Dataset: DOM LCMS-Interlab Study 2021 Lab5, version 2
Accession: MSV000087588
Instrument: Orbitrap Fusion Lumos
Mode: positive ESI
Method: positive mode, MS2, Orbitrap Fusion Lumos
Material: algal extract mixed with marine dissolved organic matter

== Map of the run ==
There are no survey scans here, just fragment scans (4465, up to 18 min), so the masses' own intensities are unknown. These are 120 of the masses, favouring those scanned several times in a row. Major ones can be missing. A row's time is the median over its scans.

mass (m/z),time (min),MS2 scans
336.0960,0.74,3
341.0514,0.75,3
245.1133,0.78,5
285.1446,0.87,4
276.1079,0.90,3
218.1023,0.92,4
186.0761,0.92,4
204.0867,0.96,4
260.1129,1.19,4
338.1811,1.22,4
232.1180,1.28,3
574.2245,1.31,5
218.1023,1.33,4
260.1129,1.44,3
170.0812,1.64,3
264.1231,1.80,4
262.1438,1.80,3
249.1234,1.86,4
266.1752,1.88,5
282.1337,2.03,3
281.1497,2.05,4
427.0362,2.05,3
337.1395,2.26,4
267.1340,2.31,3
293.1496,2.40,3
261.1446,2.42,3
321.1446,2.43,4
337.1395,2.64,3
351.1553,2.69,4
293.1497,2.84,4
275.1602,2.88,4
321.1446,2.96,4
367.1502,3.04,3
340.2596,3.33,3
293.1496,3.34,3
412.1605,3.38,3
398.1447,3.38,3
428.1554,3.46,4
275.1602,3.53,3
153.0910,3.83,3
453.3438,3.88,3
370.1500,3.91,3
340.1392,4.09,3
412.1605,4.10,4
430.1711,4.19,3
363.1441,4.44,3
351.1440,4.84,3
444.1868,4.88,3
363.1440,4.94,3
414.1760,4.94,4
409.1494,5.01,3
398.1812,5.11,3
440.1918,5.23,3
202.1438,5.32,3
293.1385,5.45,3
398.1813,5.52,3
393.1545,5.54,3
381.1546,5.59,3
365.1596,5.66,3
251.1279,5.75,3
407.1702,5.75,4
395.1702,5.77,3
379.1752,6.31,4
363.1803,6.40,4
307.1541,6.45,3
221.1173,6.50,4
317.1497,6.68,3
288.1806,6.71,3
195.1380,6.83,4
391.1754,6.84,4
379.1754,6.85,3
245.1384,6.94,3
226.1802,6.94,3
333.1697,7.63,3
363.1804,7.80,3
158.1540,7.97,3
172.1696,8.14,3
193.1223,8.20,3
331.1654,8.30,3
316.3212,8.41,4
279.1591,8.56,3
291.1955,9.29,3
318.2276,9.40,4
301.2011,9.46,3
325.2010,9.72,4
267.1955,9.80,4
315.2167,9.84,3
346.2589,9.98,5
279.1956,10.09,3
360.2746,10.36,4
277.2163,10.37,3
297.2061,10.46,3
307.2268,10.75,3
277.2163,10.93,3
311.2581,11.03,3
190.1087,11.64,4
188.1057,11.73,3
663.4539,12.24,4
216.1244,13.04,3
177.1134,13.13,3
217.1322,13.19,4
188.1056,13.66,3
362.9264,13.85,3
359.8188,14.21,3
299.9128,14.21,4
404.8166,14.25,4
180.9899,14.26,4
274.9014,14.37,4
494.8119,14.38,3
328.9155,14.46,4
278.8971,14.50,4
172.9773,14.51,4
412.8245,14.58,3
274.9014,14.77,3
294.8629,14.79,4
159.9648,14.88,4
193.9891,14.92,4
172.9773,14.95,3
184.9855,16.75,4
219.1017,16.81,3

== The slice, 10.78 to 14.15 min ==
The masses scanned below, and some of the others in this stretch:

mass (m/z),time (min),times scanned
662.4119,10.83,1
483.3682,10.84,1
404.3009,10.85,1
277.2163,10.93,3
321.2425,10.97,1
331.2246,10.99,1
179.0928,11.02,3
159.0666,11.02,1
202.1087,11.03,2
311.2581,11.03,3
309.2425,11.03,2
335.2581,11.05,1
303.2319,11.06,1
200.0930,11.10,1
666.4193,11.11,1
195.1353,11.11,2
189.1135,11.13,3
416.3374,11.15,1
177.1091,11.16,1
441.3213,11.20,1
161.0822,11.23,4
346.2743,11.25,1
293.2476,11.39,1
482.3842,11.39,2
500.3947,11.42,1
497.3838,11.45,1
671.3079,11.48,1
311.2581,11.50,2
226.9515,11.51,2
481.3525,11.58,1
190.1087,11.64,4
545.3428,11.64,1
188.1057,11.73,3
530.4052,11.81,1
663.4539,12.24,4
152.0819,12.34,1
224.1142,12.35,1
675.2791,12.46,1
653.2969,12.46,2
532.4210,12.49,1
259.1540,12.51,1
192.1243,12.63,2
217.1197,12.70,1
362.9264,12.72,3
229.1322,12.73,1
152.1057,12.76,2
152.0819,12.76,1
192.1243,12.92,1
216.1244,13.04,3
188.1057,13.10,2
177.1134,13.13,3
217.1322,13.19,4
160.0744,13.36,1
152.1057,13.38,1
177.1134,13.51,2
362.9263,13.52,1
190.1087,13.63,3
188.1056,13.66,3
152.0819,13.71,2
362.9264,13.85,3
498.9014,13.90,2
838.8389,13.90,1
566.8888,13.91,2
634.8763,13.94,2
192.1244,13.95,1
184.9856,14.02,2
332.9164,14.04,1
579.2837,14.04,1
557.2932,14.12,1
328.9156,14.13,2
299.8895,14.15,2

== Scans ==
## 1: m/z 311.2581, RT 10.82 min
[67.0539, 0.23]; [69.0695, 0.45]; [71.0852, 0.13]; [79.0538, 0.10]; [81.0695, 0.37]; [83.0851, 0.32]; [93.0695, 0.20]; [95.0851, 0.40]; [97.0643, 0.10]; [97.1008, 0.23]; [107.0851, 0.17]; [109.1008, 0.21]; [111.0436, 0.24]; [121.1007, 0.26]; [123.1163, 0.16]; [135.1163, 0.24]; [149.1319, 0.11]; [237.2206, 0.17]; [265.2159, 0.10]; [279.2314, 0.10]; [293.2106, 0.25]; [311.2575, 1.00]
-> Ion formula C19H35O3+; adduct and structure open. Class: Glycerolipids.
Peaks: 67.0539 = C5H7+; 69.0695 = C5H9+; 71.0852 = C5H11+; 79.0538 = C6H7+; 81.0695 = C6H9+; 83.0851 = C6H11+; 93.0695 = C7H9+; 95.0851 = C7H11+; 97.0643 = C6H9O+; 97.1008 = C7H13+; 107.0851 = C8H11+; 109.1008 = C8H13+; 111.0436 = C6H7O2+; 121.1007 = C9H13+ (C10H22O3 lost); 123.1163 = C9H15+ (C10H20O3 lost); 135.1163 = C10H15+ (C9H20O3 lost); 149.1319 = C11H17+ (C8H18O3 lost); 237.2206 = C16H29O+ (C3H6O2 lost); 265.2159 = C17H29O2+ (C2H6O lost); 279.2314 = C18H31O2+ (CH4O lost); 311.2575 = C19H35O3+ precursor

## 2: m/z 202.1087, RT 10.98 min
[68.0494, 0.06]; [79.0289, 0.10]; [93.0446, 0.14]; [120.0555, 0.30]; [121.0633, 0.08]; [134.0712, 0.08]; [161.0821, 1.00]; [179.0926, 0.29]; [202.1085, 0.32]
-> Ion formula C10H12N5+; adduct and structure open.
Peaks: 68.0494 = C4H6N+ (C6H6N4 lost); 79.0289 = C4H3N2+ (C6H9N3 lost); 93.0446 = C5H5N2+ (C5H7N3 lost); 120.0555 = C6H6N3+ (C4H6N2 lost); 134.0712 = C7H8N3+ (C3H4N2 lost); 161.0821 = C8H9N4+ (C2H3N lost); 202.1085 = C10H12N5+ precursor

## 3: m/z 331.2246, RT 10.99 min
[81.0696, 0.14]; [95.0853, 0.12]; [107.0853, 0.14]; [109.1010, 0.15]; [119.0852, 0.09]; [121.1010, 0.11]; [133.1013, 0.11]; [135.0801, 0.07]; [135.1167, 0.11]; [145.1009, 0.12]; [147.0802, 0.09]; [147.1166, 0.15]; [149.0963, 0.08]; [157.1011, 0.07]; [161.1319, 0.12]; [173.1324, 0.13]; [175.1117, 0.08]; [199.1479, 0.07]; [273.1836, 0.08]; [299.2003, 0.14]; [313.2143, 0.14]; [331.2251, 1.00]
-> A weak lead: FA 18:3;O methyl ester, C19H32O3, [M+Na]+. Another ion of the same compound would help confirm this.
Peaks: 81.0696 = C6H9+; 95.0853 = C7H11+; 107.0853 = C8H11+; 109.1010 = C8H13+; 119.0852 = C9H11+; 121.1010 = C9H13+; 133.1013 = C10H13+ (C9H19NaO3 lost); 135.0801 = C9H11O+ (C10H21NaO2 lost); 135.1167 = C10H15+ (C9H17NaO3 lost); 145.1009 = C11H13+; 147.0802 = C10H11O+; 147.1166 = C11H15+ (C8H17NaO3 lost); 149.0963 = C10H13O+ (C9H19NaO2 lost); 157.1011 = C12H13+; 161.1319 = C12H17+ (C7H15NaO3 lost); 173.1324 = C13H17+; 175.1117 = C12H15O+; 331.2251 = C19H32NaO3+ precursor

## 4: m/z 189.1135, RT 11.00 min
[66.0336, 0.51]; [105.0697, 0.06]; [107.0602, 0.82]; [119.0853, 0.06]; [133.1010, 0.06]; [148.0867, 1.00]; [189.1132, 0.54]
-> Ion formula C10H13N4+; adduct and structure open.
Peaks: 66.0336 = C4H4N+ (C6H9N3 lost); 105.0697 = C8H9+ (C2H4N4 lost); 107.0602 = C6H7N2+ (C4H6N2 lost); 148.0867 = C8H10N3+ (C2H3N lost); 189.1132 = C10H13N4+ precursor

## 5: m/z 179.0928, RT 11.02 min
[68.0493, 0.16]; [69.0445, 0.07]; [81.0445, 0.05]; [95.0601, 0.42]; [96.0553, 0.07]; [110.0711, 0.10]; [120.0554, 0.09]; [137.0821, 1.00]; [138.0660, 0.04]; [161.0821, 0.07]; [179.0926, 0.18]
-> Ion formula C8H11N4O+; adduct and structure open.
Peaks: 68.0493 = C4H6N+ (C4H5N3O lost); 69.0445 = C3H5N2+ (C5H6N2O lost); 81.0445 = C4H5N2+ (C4H6N2O lost); 95.0601 = C5H7N2+ (C3H4N2O lost); 96.0553 = C4H6N3+ (C4H5NO lost); 110.0711 = C5H8N3+ (C3H3NO lost); 120.0554 = C6H6N3+ (C2H5NO lost); 137.0821 = C6H9N4+ (C2H2O lost); 138.0660 = C6H8N3O+ (C2H3N lost); 161.0821 = C8H9N4+ (H2O lost); 179.0926 = C8H11N4O+ precursor

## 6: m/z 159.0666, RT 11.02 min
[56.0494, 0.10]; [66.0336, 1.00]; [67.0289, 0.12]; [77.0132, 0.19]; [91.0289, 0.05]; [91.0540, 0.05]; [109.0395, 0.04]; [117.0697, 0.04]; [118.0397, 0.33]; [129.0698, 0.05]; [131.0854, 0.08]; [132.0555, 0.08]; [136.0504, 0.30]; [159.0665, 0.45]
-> Ion formula C8H7N4+; adduct and structure open.
Peaks: 66.0336 = C4H4N+ (C4H3N3 lost); 67.0289 = C3H3N2+ (C5H4N2 lost); 77.0132 = C4HN2+ (C4H6N2 lost); 91.0289 = C5H3N2+ (C3H4N2 lost); 118.0397 = C6H4N3+ (C2H3N lost); 132.0555 = C7H6N3+ (HCN lost); 159.0665 = C8H7N4+ precursor

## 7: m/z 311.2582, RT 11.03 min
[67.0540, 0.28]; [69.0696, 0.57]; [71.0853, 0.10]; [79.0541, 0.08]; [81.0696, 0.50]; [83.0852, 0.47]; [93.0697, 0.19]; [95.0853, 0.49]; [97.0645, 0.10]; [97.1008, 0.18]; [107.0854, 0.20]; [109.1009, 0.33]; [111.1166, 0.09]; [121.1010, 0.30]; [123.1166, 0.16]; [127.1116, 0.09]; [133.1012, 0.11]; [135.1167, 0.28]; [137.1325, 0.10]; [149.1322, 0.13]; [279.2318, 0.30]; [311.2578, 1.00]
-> Ion formula C19H35O3+; adduct and structure open. Class: Glycerolipids.
Peaks: 67.0540 = C5H7+; 69.0696 = C5H9+; 71.0853 = C5H11+; 79.0541 = C6H7+; 81.0696 = C6H9+; 83.0852 = C6H11+; 93.0697 = C7H9+; 95.0853 = C7H11+; 97.0645 = C6H9O+; 97.1008 = C7H13+; 107.0854 = C8H11+; 109.1009 = C8H13+; 111.1166 = C8H15+; 121.1010 = C9H13+ (C10H22O3 lost); 123.1166 = C9H15+ (C10H20O3 lost); 127.1116 = C8H15O+ (C11H20O2 lost); 133.1012 = C10H13+; 135.1167 = C10H15+ (C9H20O3 lost); 137.1325 = C10H17+ (C9H18O3 lost); 149.1322 = C11H17+ (C8H18O3 lost); 279.2318 = C18H31O2+ (CH4O lost); 311.2578 = C19H35O3+ precursor

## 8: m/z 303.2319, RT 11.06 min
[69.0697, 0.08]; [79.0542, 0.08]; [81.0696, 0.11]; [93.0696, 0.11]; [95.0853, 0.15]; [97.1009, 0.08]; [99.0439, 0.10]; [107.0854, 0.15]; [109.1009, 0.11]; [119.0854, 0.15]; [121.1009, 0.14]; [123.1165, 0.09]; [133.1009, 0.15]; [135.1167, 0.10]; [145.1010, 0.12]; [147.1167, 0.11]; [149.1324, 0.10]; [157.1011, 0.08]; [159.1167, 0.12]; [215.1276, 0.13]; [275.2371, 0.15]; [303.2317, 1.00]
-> Ion formula C20H31O2+; adduct and structure open.
Peaks: 69.0697 = C5H9+; 79.0542 = C6H7+; 81.0696 = C6H9+; 93.0696 = C7H9+; 95.0853 = C7H11+; 97.1009 = C7H13+; 99.0439 = C5H7O2+; 107.0854 = C8H11+ (C12H20O2 lost); 109.1009 = C8H13+ (C12H18O2 lost); 119.0854 = C9H11+ (C11H20O2 lost); 121.1009 = C9H13+ (C11H18O2 lost); 123.1165 = C9H15+ (C11H16O2 lost); 133.1009 = C10H13+ (C10H18O2 lost); 135.1167 = C10H15+ (C10H16O2 lost); 145.1010 = C11H13+ (C9H18O2 lost); 147.1167 = C11H15+ (C9H16O2 lost); 149.1324 = C11H17+ (C9H14O2 lost); 157.1011 = C12H13+ (C8H18O2 lost); 159.1167 = C12H15+ (C8H16O2 lost); 275.2371 = C19H31O+ (CO lost); 303.2317 = C20H31O2+ precursor

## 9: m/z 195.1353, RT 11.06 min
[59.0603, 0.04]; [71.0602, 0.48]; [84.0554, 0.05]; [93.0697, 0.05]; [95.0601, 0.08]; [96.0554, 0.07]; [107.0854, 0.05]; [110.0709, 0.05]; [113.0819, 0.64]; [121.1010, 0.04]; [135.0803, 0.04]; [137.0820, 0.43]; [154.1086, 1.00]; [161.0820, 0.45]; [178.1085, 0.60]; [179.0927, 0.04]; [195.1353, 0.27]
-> Ion formula C8H15N6+; adduct and structure open.
Peaks: 59.0603 = C2H7N2+ (C6H8N4 lost); 71.0602 = C3H7N2+ (C5H8N4 lost); 84.0554 = C3H6N3+ (C5H9N3 lost); 95.0601 = C5H7N2+ (C3H8N4 lost); 96.0554 = C4H6N3+ (C4H9N3 lost); 110.0709 = C5H8N3+ (C3H7N3 lost); 113.0819 = C4H9N4+ (C4H6N2 lost); 137.0820 = C6H9N4+ (C2H6N2 lost); 154.1086 = C6H12N5+ (C2H3N lost); 178.1085 = C8H12N5+ (NH3 lost); 195.1353 = C8H15N6+ precursor

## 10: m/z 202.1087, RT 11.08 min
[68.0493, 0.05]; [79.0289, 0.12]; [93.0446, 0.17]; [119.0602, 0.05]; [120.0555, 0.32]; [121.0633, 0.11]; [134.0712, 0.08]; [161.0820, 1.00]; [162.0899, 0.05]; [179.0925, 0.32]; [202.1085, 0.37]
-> Ion formula C10H12N5+; adduct and structure open.
Peaks: 68.0493 = C4H6N+ (C6H6N4 lost); 79.0289 = C4H3N2+ (C6H9N3 lost); 93.0446 = C5H5N2+ (C5H7N3 lost); 119.0602 = C7H7N2+ (C3H5N3 lost); 120.0555 = C6H6N3+ (C4H6N2 lost); 121.0633 = C6H7N3+•; 134.0712 = C7H8N3+ (C3H4N2 lost); 161.0820 = C8H9N4+ (C2H3N lost); 202.1085 = C10H12N5+ precursor

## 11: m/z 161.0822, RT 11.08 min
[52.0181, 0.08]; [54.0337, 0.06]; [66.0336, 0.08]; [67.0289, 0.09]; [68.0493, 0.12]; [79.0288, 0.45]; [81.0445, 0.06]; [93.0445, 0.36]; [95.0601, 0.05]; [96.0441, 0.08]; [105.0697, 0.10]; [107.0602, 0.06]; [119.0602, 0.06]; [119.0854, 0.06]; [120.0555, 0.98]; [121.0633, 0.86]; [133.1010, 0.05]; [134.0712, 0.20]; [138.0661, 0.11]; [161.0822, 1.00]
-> Ion formula C8H9N4+; adduct and structure open.
Peaks: 52.0181 = C3H2N+ (C5H7N3 lost); 54.0337 = C3H4N+ (C5H5N3 lost); 66.0336 = C4H4N+ (C4H5N3 lost); 67.0289 = C3H3N2+ (C5H6N2 lost); 68.0493 = C4H6N+ (C4H3N3 lost); 79.0288 = C4H3N2+ (C4H6N2 lost); 81.0445 = C4H5N2+ (C4H4N2 lost); 93.0445 = C5H5N2+ (C3H4N2 lost); 95.0601 = C5H7N2+ (C3H2N2 lost); 107.0602 = C6H7N2+ (C2H2N2 lost); 119.0602 = C7H7N2+ (CH2N2 lost); 120.0555 = C6H6N3+ (C2H3N lost); 121.0633 = C6H7N3+•; 134.0712 = C7H8N3+ (HCN lost); 161.0822 = C8H9N4+ precursor

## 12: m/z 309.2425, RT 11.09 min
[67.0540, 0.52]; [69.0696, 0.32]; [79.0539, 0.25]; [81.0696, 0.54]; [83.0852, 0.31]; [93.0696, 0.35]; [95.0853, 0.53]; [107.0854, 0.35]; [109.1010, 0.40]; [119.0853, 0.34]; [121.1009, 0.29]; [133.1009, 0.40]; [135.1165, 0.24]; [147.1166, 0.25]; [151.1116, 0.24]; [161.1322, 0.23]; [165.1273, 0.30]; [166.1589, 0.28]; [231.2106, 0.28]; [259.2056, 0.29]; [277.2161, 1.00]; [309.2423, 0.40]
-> Elutes with scan 3, and the two masses fit one molecule, C19H32O3, as [M+Na]+ there and [M+H]+ here. The ion is then C19H33O3+.
Peaks: 67.0540 = C5H7+; 69.0696 = C5H9+; 79.0539 = C6H7+; 81.0696 = C6H9+; 83.0852 = C6H11+; 93.0696 = C7H9+; 95.0853 = C7H11+; 107.0854 = C8H11+; 109.1010 = C8H13+; 119.0853 = C9H11+ (C10H22O3 lost); 121.1009 = C9H13+ (C10H20O3 lost); 133.1009 = C10H13+ (C9H20O3 lost); 135.1165 = C10H15+ (C9H18O3 lost); 147.1166 = C11H15+ (C8H18O3 lost); 151.1116 = C10H15O+ (C9H18O2 lost); 161.1322 = C12H17+ (C7H16O3 lost); 165.1273 = C11H17O+ (C8H16O2 lost); 259.2056 = C18H27O+; 277.2161 = C18H29O2+ (CH4O lost); 309.2423 = C19H33O3+ precursor

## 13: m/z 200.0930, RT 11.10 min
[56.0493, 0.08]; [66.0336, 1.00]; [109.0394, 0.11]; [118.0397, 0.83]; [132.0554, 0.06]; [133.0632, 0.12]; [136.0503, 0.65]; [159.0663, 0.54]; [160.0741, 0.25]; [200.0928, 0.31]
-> Ion formula C10H10N5+; adduct and structure open.
Peaks: 56.0493 = C3H6N+ (C7H4N4 lost); 66.0336 = C4H4N+ (C6H6N4 lost); 118.0397 = C6H4N3+ (C4H6N2 lost); 132.0554 = C7H6N3+ (C3H4N2 lost); 133.0632 = C7H7N3+•; 159.0663 = C8H7N4+ (C2H3N lost); 160.0741 = C8H8N4+•; 200.0928 = C10H10N5+ precursor

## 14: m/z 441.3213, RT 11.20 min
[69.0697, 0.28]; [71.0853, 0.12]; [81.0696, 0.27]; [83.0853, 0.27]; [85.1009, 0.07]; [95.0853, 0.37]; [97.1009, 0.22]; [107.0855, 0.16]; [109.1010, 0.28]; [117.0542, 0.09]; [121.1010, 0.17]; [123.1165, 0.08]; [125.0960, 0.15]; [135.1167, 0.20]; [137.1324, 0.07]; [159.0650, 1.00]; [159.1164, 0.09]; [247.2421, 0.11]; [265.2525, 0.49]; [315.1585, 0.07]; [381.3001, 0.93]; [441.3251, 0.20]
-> C25H45O6+; most likely C25H44O6 as [M+H]+. No structure assigned. Class: Glycerolipids.
Peaks: 69.0697 = C5H9+; 71.0853 = C5H11+; 81.0696 = C6H9+; 83.0853 = C6H11+; 85.1009 = C6H13+; 95.0853 = C7H11+; 97.1009 = C7H13+; 107.0855 = C8H11+; 109.1010 = C8H13+; 117.0542 = C5H9O3+; 121.1010 = C9H13+; 123.1165 = C9H15+; 125.0960 = C8H13O+; 135.1167 = C10H15+; 137.1324 = C10H17+; 159.0650 = C7H11O4+; 159.1164 = C12H15+; 247.2421 = C18H31+ (C7H14O6 lost); 265.2525 = C18H33O+ (C7H12O5 lost); 381.3001 = C23H41O4+ (C2H4O2 lost); 441.3251 = C25H45O6+ precursor

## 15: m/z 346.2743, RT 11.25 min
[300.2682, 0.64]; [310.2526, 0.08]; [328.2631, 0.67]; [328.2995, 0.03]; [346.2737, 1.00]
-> Ion formula C22H36NO2+; adduct and structure open.
Peaks: 300.2682 = C21H34N+ (CH2O2 lost); 310.2526 = C22H32N+ (2 H2O lost); 328.2631 = C22H34NO+ (H2O lost); 346.2737 = C22H36NO2+ precursor

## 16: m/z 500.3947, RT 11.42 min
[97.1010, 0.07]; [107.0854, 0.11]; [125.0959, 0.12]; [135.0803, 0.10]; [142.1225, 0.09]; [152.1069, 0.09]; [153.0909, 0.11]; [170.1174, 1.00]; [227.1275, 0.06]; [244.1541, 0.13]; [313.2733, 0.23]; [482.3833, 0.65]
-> C28H54NO6+; most likely C28H53NO6 as [M+H]+. No structure assigned. Class: Glycerolipids.
Peaks: 97.1010 = C7H13+; 107.0854 = C8H11+; 125.0959 = C8H13O+; 135.0803 = C9H11O+; 142.1225 = C8H16NO+; 152.1069 = C9H14NO+; 153.0909 = C9H13O2+; 170.1174 = C9H16NO2+; 227.1275 = C12H19O4+; 244.1541 = C12H22NO4+; 313.2733 = C19H37O3+ (C9H17NO3 lost); 482.3833 = C28H52NO5+ (H2O lost)

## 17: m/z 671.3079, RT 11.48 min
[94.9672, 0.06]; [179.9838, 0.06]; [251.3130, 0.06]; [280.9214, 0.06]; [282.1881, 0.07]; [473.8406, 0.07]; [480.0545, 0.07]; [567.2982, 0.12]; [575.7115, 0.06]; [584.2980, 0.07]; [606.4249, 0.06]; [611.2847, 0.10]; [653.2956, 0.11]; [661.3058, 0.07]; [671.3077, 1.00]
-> Ion formula probably C37H43N4O8+.

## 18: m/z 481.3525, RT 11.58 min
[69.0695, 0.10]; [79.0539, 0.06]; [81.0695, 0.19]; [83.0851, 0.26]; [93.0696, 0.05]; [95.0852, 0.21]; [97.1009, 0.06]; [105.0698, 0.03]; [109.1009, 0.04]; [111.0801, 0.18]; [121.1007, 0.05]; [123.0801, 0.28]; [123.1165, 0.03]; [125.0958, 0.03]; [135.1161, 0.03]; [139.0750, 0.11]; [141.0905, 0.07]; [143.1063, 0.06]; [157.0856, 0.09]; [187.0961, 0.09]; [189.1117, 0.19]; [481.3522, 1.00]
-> Ion formula probably C28H49O6+.
Peaks: 69.0695 = C5H9+; 79.0539 = C6H7+; 81.0695 = C6H9+; 83.0851 = C6H11+; 93.0696 = C7H9+; 95.0852 = C7H11+; 97.1009 = C7H13+; 105.0698 = C8H9+; 109.1009 = C8H13+; 111.0801 = C7H11O+; 121.1007 = C9H13+; 123.0801 = C8H11O+; 123.1165 = C9H15+; 125.0958 = C8H13O+; 135.1161 = C10H15+; 139.0750 = C8H11O2+; 141.0905 = C8H13O2+; 143.1063 = C8H15O2+; 157.0856 = C8H13O3+; 187.0961 = C9H15O4+; 189.1117 = C9H17O4+; 481.3522 = C28H49O6+ precursor

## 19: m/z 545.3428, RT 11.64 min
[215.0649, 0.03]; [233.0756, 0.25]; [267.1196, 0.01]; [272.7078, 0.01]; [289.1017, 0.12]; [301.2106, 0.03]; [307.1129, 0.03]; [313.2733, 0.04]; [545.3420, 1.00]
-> Ranked ion formulas (unconfirmed): C29H54O5PS+ 0.88. The first would be C29H53O5PS as [M+H]+. If C29H54O5PS+: peaks explained: 307.1129 C13H24O4PS+, 289.1017 C13H22O3PS+, 267.1196 C18H19S+.

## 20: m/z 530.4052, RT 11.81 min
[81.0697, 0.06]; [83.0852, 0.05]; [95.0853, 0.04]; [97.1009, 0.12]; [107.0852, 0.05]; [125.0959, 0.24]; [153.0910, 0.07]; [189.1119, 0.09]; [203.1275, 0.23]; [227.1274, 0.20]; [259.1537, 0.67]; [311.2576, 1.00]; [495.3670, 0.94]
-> C29H56NO7+; most likely C29H52O7 as [M+NH4]+. No structure assigned. Class: Glycerolipids.
Peaks: 81.0697 = C6H9+; 83.0852 = C6H11+; 95.0853 = C7H11+; 97.1009 = C7H13+; 107.0852 = C8H11+; 125.0959 = C8H13O+; 153.0910 = C9H13O2+; 189.1119 = C9H17O4+; 203.1275 = C10H19O4+; 227.1274 = C12H19O4+; 259.1537 = C13H23O5+; 311.2576 = C19H35O3+; 495.3670 = C29H51O6+ (H2O + NH3 lost)

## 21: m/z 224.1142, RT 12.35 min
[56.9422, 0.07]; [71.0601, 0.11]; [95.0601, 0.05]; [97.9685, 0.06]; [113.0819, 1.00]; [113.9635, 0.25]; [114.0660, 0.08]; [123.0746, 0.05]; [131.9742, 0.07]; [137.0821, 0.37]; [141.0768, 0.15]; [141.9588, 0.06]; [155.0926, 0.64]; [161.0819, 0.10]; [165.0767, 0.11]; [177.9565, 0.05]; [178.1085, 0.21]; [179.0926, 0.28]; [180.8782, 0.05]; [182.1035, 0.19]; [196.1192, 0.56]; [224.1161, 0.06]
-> Ion formula C9H14N5O2+; adduct and structure open.
Peaks: 71.0601 = C3H7N2+ (C6H7N3O2 lost); 95.0601 = C5H7N2+ (C4H7N3O2 lost); 113.0819 = C4H9N4+ (C5H5NO2 lost); 114.0660 = C4H8N3O+ (C5H6N2O lost); 137.0821 = C6H9N4+ (C3H5NO2 lost); 141.0768 = C5H9N4O+ (C4H5NO lost); 155.0926 = C6H11N4O+ (C3H3NO lost); 161.0819 = C8H9N4+ (CH5NO2 lost); 165.0767 = C7H9N4O+ (C2H5NO lost); 178.1085 = C8H12N5+ (CH2O2 lost); 179.0926 = C8H11N4O+ (CH3NO lost); 182.1035 = C7H12N5O+ (C2H2O lost); 196.1192 = C8H14N5O+ (CO lost); 224.1161 = C9H14N5O2+ precursor

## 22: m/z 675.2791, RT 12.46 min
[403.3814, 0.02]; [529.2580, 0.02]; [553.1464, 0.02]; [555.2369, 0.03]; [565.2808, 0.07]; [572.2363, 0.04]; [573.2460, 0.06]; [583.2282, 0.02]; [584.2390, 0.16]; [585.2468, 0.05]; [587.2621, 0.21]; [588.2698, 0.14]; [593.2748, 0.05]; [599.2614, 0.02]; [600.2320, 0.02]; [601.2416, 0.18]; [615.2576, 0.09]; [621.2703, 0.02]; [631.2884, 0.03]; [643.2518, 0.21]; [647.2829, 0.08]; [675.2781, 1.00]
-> C37H40N4NaO7+; most likely C37H40N4O7 as [M+Na]+. No structure assigned. Class: Tetrapyrroles and derivatives.
Peaks: 565.2808 = C34H37N4O4+ (C3H3NaO3 lost); 573.2460 = C33H34N4NaO4+ (C4H6O3 lost); 583.2282 = C31H34N3NaO7+•; 587.2621 = C34H36N4NaO4+ (C3H4O3 lost); 593.2748 = C35H37N4O5+ (C2H3NaO2 lost); 599.2614 = C35H36N4NaO4+ (C2H4O3 lost); 600.2320 = C34H33N4NaO5+•; 615.2576 = C35H36N4NaO5+ (C2H4O2 lost); 621.2703 = C36H37N4O6+ (CH3NaO lost); 631.2884 = C36H40N4NaO5+ (CO2 lost); 643.2518 = C36H36N4NaO6+ (CH4O lost); 647.2829 = C36H40N4NaO6+ (CO lost); 675.2781 = C37H40N4NaO7+ precursor
Possible structures for C37H40N4O7 [M+Na]+ (probability): 0.16 C=Cc1c(C)c2cc3nc(c4c5nc(cc6[nH]c(cc1[nH]2)c(C)c6CC)C(C)=C5C(=O)OC4(OC)C(=O)OC)C(CCC(=O)OC)C3C; 0.04 C=Cc1c(C)c2cc3nc(c(C(=O)C(=O)OC)c4nc(cc5[nH]c(cc1[nH]2)c(C)c5CC)C(C)=C4C(=O)OC)C(CCC(=O)OC)C3C (in silico); 0.80 not listed

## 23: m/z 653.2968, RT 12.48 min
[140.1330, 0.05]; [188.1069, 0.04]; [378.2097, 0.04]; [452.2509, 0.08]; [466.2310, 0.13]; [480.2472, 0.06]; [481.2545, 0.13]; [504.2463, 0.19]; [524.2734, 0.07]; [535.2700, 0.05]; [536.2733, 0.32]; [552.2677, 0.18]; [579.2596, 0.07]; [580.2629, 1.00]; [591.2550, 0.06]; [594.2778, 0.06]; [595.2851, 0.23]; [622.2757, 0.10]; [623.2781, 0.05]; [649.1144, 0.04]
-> Elutes with scan 22, and together they fit one molecule, C37H40N4O7, as [M+Na]+ there and [M+H]+ here. So this ion is probably C37H41N4O7+.

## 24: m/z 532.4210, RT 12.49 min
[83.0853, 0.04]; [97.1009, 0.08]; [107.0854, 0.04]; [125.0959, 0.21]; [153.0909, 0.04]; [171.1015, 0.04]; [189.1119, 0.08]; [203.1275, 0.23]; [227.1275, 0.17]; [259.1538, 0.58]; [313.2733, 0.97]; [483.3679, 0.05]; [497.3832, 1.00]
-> C29H58NO7+; most likely C29H54O7 as [M+NH4]+. No structure assigned. Class: Glycerolipids.
Peaks: 83.0853 = C6H11+; 97.1009 = C7H13+; 107.0854 = C8H11+; 125.0959 = C8H13O+; 153.0909 = C9H13O2+; 171.1015 = C9H15O3+; 189.1119 = C9H17O4+; 203.1275 = C10H19O4+; 227.1275 = C12H19O4+; 259.1538 = C13H23O5+; 313.2733 = C19H37O3+; 483.3679 = C28H51O6+; 497.3832 = C29H53O6+ (H2O + NH3 lost)
Possible structures for C29H54O7 [M+NH4]+ (probability): 0.05 CCCCCCCCCCCCCCCC(=O)OCC(CO)OC(=O)CCCCCCCC(=O)OC (in silico); 0.05 CCCCCCCCCCCCCCCC(=O)OC(CO)COC(=O)CCCCCCCC(=O)OC (in silico); 0.90 not listed

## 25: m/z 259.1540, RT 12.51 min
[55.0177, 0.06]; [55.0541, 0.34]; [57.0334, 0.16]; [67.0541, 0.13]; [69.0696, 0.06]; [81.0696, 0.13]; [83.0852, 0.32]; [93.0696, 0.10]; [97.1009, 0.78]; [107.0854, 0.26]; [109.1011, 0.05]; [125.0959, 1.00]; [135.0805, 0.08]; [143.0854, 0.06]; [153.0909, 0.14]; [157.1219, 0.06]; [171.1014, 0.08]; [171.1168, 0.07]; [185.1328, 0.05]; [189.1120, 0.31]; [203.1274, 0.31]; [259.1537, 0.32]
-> C13H23O5+; most likely C13H22O5 as [M+H]+. No structure assigned.
Peaks: 55.0177 = C3H3O+; 55.0541 = C4H7+; 57.0334 = C3H5O+; 67.0541 = C5H7+ (C8H16O5 lost); 69.0696 = C5H9+ (C8H14O5 lost); 81.0696 = C6H9+ (C7H14O5 lost); 83.0852 = C6H11+ (C7H12O5 lost); 93.0696 = C7H9+ (C6H14O5 lost); 97.1009 = C7H13+ (C6H10O5 lost); 107.0854 = C8H11+ (C5H12O5 lost); 109.1011 = C8H13+ (C5H10O5 lost); 125.0959 = C8H13O+ (C5H10O4 lost); 135.0805 = C9H11O+; 143.0854 = C11H11+; 153.0909 = C9H13O2+ (C4H10O3 lost); 157.1219 = C9H17O2+ (C4H6O3 lost); 171.1014 = C9H15O3+ (C4H8O2 lost); 189.1120 = C9H17O4+ (C4H6O lost); 203.1274 = C10H19O4+ (C3H4O lost); 259.1537 = C13H23O5+ precursor
Possible structures for C13H22O5 [M+H]+ (probability): 0.05 COC(=O)CCCCCCCC(=O)OCC1CO1 (in silico); 0.04 9-[(3-methyloxiran-2-yl)methoxy]-9-oxononanoic acid, CC1OC1COC(=O)CCCCCCCC(=O)O; 0.03 10-(oxiran-2-ylmethoxy)-10-oxodecanoic acid, O=C(O)CCCCCCCCC(=O)OCC1CO1; 0.88 not listed

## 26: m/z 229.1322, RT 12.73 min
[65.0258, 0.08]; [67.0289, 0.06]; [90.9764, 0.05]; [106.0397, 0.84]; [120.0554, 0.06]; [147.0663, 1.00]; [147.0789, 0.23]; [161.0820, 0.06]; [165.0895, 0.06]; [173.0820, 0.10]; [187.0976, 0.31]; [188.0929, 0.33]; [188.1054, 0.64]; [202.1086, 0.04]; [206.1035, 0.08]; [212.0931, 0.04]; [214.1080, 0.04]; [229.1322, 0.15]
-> By mass alone: 173.0820 C9H9N4+, 161.0820 C8H9N4+, 67.0289 C3H3N2+.

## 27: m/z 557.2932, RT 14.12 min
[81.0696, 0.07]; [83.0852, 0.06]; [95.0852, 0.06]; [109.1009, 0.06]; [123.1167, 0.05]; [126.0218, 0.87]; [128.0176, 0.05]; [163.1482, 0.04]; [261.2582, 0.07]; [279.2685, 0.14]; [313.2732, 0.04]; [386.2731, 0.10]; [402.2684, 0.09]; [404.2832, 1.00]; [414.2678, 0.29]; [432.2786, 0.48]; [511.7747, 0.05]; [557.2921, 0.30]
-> C24H49N2O8S2+; most likely C24H48N2O8S2 as [M+H]+. No structure assigned.
Peaks: 81.0696 = C6H9+; 83.0852 = C6H11+; 95.0852 = C7H11+; 109.1009 = C8H13+; 123.1167 = C9H15+; 126.0218 = C2H8NO3S+; 163.1482 = C12H19+; 279.2685 = C19H35O+; 313.2732 = C19H37O3+; 404.2832 = C21H42NO4S+ (C3H7NO4S lost); 557.2921 = C24H49N2O8S2+ precursor
Possible structures for C24H48N2O8S2 [M+H]+ (probability): 0.10 O=C(CCCCCCCCCCCCCCCCCCC(=O)NCCS(=O)(=O)O)NCCS(=O)(=O)O (in silico); 0.90 not listed

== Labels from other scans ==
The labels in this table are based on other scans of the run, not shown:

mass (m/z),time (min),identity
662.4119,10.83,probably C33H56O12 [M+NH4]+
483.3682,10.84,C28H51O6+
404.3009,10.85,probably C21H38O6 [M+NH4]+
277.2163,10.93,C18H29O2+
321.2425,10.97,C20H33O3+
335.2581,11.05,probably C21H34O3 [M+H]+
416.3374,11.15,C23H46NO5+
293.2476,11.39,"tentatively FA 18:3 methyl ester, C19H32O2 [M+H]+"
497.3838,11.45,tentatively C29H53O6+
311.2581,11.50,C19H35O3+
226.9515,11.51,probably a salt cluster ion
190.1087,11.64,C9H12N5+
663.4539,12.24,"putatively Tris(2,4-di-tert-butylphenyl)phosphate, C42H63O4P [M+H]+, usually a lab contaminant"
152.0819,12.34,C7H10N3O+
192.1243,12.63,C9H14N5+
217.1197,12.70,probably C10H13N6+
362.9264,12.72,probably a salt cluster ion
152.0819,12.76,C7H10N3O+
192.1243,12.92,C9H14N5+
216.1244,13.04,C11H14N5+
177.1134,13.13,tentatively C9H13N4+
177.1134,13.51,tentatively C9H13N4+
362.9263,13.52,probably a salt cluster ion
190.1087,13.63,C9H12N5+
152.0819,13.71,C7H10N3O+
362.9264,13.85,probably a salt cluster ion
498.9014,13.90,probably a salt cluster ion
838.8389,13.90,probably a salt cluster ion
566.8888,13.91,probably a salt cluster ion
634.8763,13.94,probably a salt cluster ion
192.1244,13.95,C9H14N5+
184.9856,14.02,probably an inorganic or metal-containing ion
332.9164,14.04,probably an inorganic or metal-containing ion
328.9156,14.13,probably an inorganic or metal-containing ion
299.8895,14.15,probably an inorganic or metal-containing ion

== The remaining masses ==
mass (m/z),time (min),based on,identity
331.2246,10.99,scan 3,"tentatively FA 18:3;O methyl ester, C19H32O3 [M+Na]+"
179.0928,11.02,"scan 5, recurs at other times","C8H11N4O+ (perhaps background, or a peak's tail)"
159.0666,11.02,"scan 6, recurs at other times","C8H7N4+ (perhaps background, or a peak's tail)"
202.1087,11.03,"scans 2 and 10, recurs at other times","C10H12N5+ (perhaps background, or a peak's tail)"
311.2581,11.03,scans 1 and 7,C19H35O3+
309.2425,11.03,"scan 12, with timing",probably [M+H]+ of the molecule that gives 331.2246 (tentatively FA 18:3;O methyl ester)
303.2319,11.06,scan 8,C20H31O2+
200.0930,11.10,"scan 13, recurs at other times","C10H10N5+ (perhaps background, or a peak's tail)"
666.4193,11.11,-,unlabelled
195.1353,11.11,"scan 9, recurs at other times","C8H15N6+ (perhaps background, or a peak's tail)"
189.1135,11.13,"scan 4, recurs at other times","C10H13N4+ (perhaps background, or a peak's tail)"
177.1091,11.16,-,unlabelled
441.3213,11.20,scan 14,probably C25H44O6 [M+H]+
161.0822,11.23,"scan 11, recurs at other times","C8H9N4+ (perhaps background, or a peak's tail)"
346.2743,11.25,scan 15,C22H36NO2+
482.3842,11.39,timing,probably [M+H-H2O]+ of the molecule that gives 500.3947 (C28H53NO6)
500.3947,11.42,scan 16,probably C28H53NO6 [M+H]+
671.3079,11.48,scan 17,tentatively C37H43N4O8+
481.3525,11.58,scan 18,tentatively C28H49O6+
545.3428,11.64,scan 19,unlabelled
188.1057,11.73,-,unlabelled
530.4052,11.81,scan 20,probably C29H52O7 [M+NH4]+
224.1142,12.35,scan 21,C9H14N5O2+
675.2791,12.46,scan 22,probably C37H40N4O7 [M+Na]+
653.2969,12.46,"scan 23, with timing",probably [M+H]+ of the molecule that gives 675.2791 (C37H40N4O7)
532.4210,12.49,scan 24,probably C29H54O7 [M+NH4]+
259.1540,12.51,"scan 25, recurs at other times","probably C13H22O5 [M+H]+ (perhaps background, or a peak's tail)"
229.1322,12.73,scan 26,unlabelled
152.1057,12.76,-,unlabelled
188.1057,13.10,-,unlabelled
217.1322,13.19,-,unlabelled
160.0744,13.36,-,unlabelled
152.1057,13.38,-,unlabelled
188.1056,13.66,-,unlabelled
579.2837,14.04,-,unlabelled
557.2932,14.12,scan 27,probably C24H48N2O8S2 [M+H]+

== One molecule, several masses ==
- At 10.99 min, 2 masses probably come from one molecule, tentatively FA 18:3;O methyl ester (C19H32O3): 331.2246 [M+Na]+ and 309.2425 [M+H]+.
- At 11.42 min, 2 masses probably come from one molecule, C28H53NO6: 500.3947 [M+H]+ and 482.3842 [M+H-H2O]+.
- At 12.46 min, 2 masses probably come from one molecule, C37H40N4O7: 675.2791 [M+Na]+ and 653.2969 [M+H]+.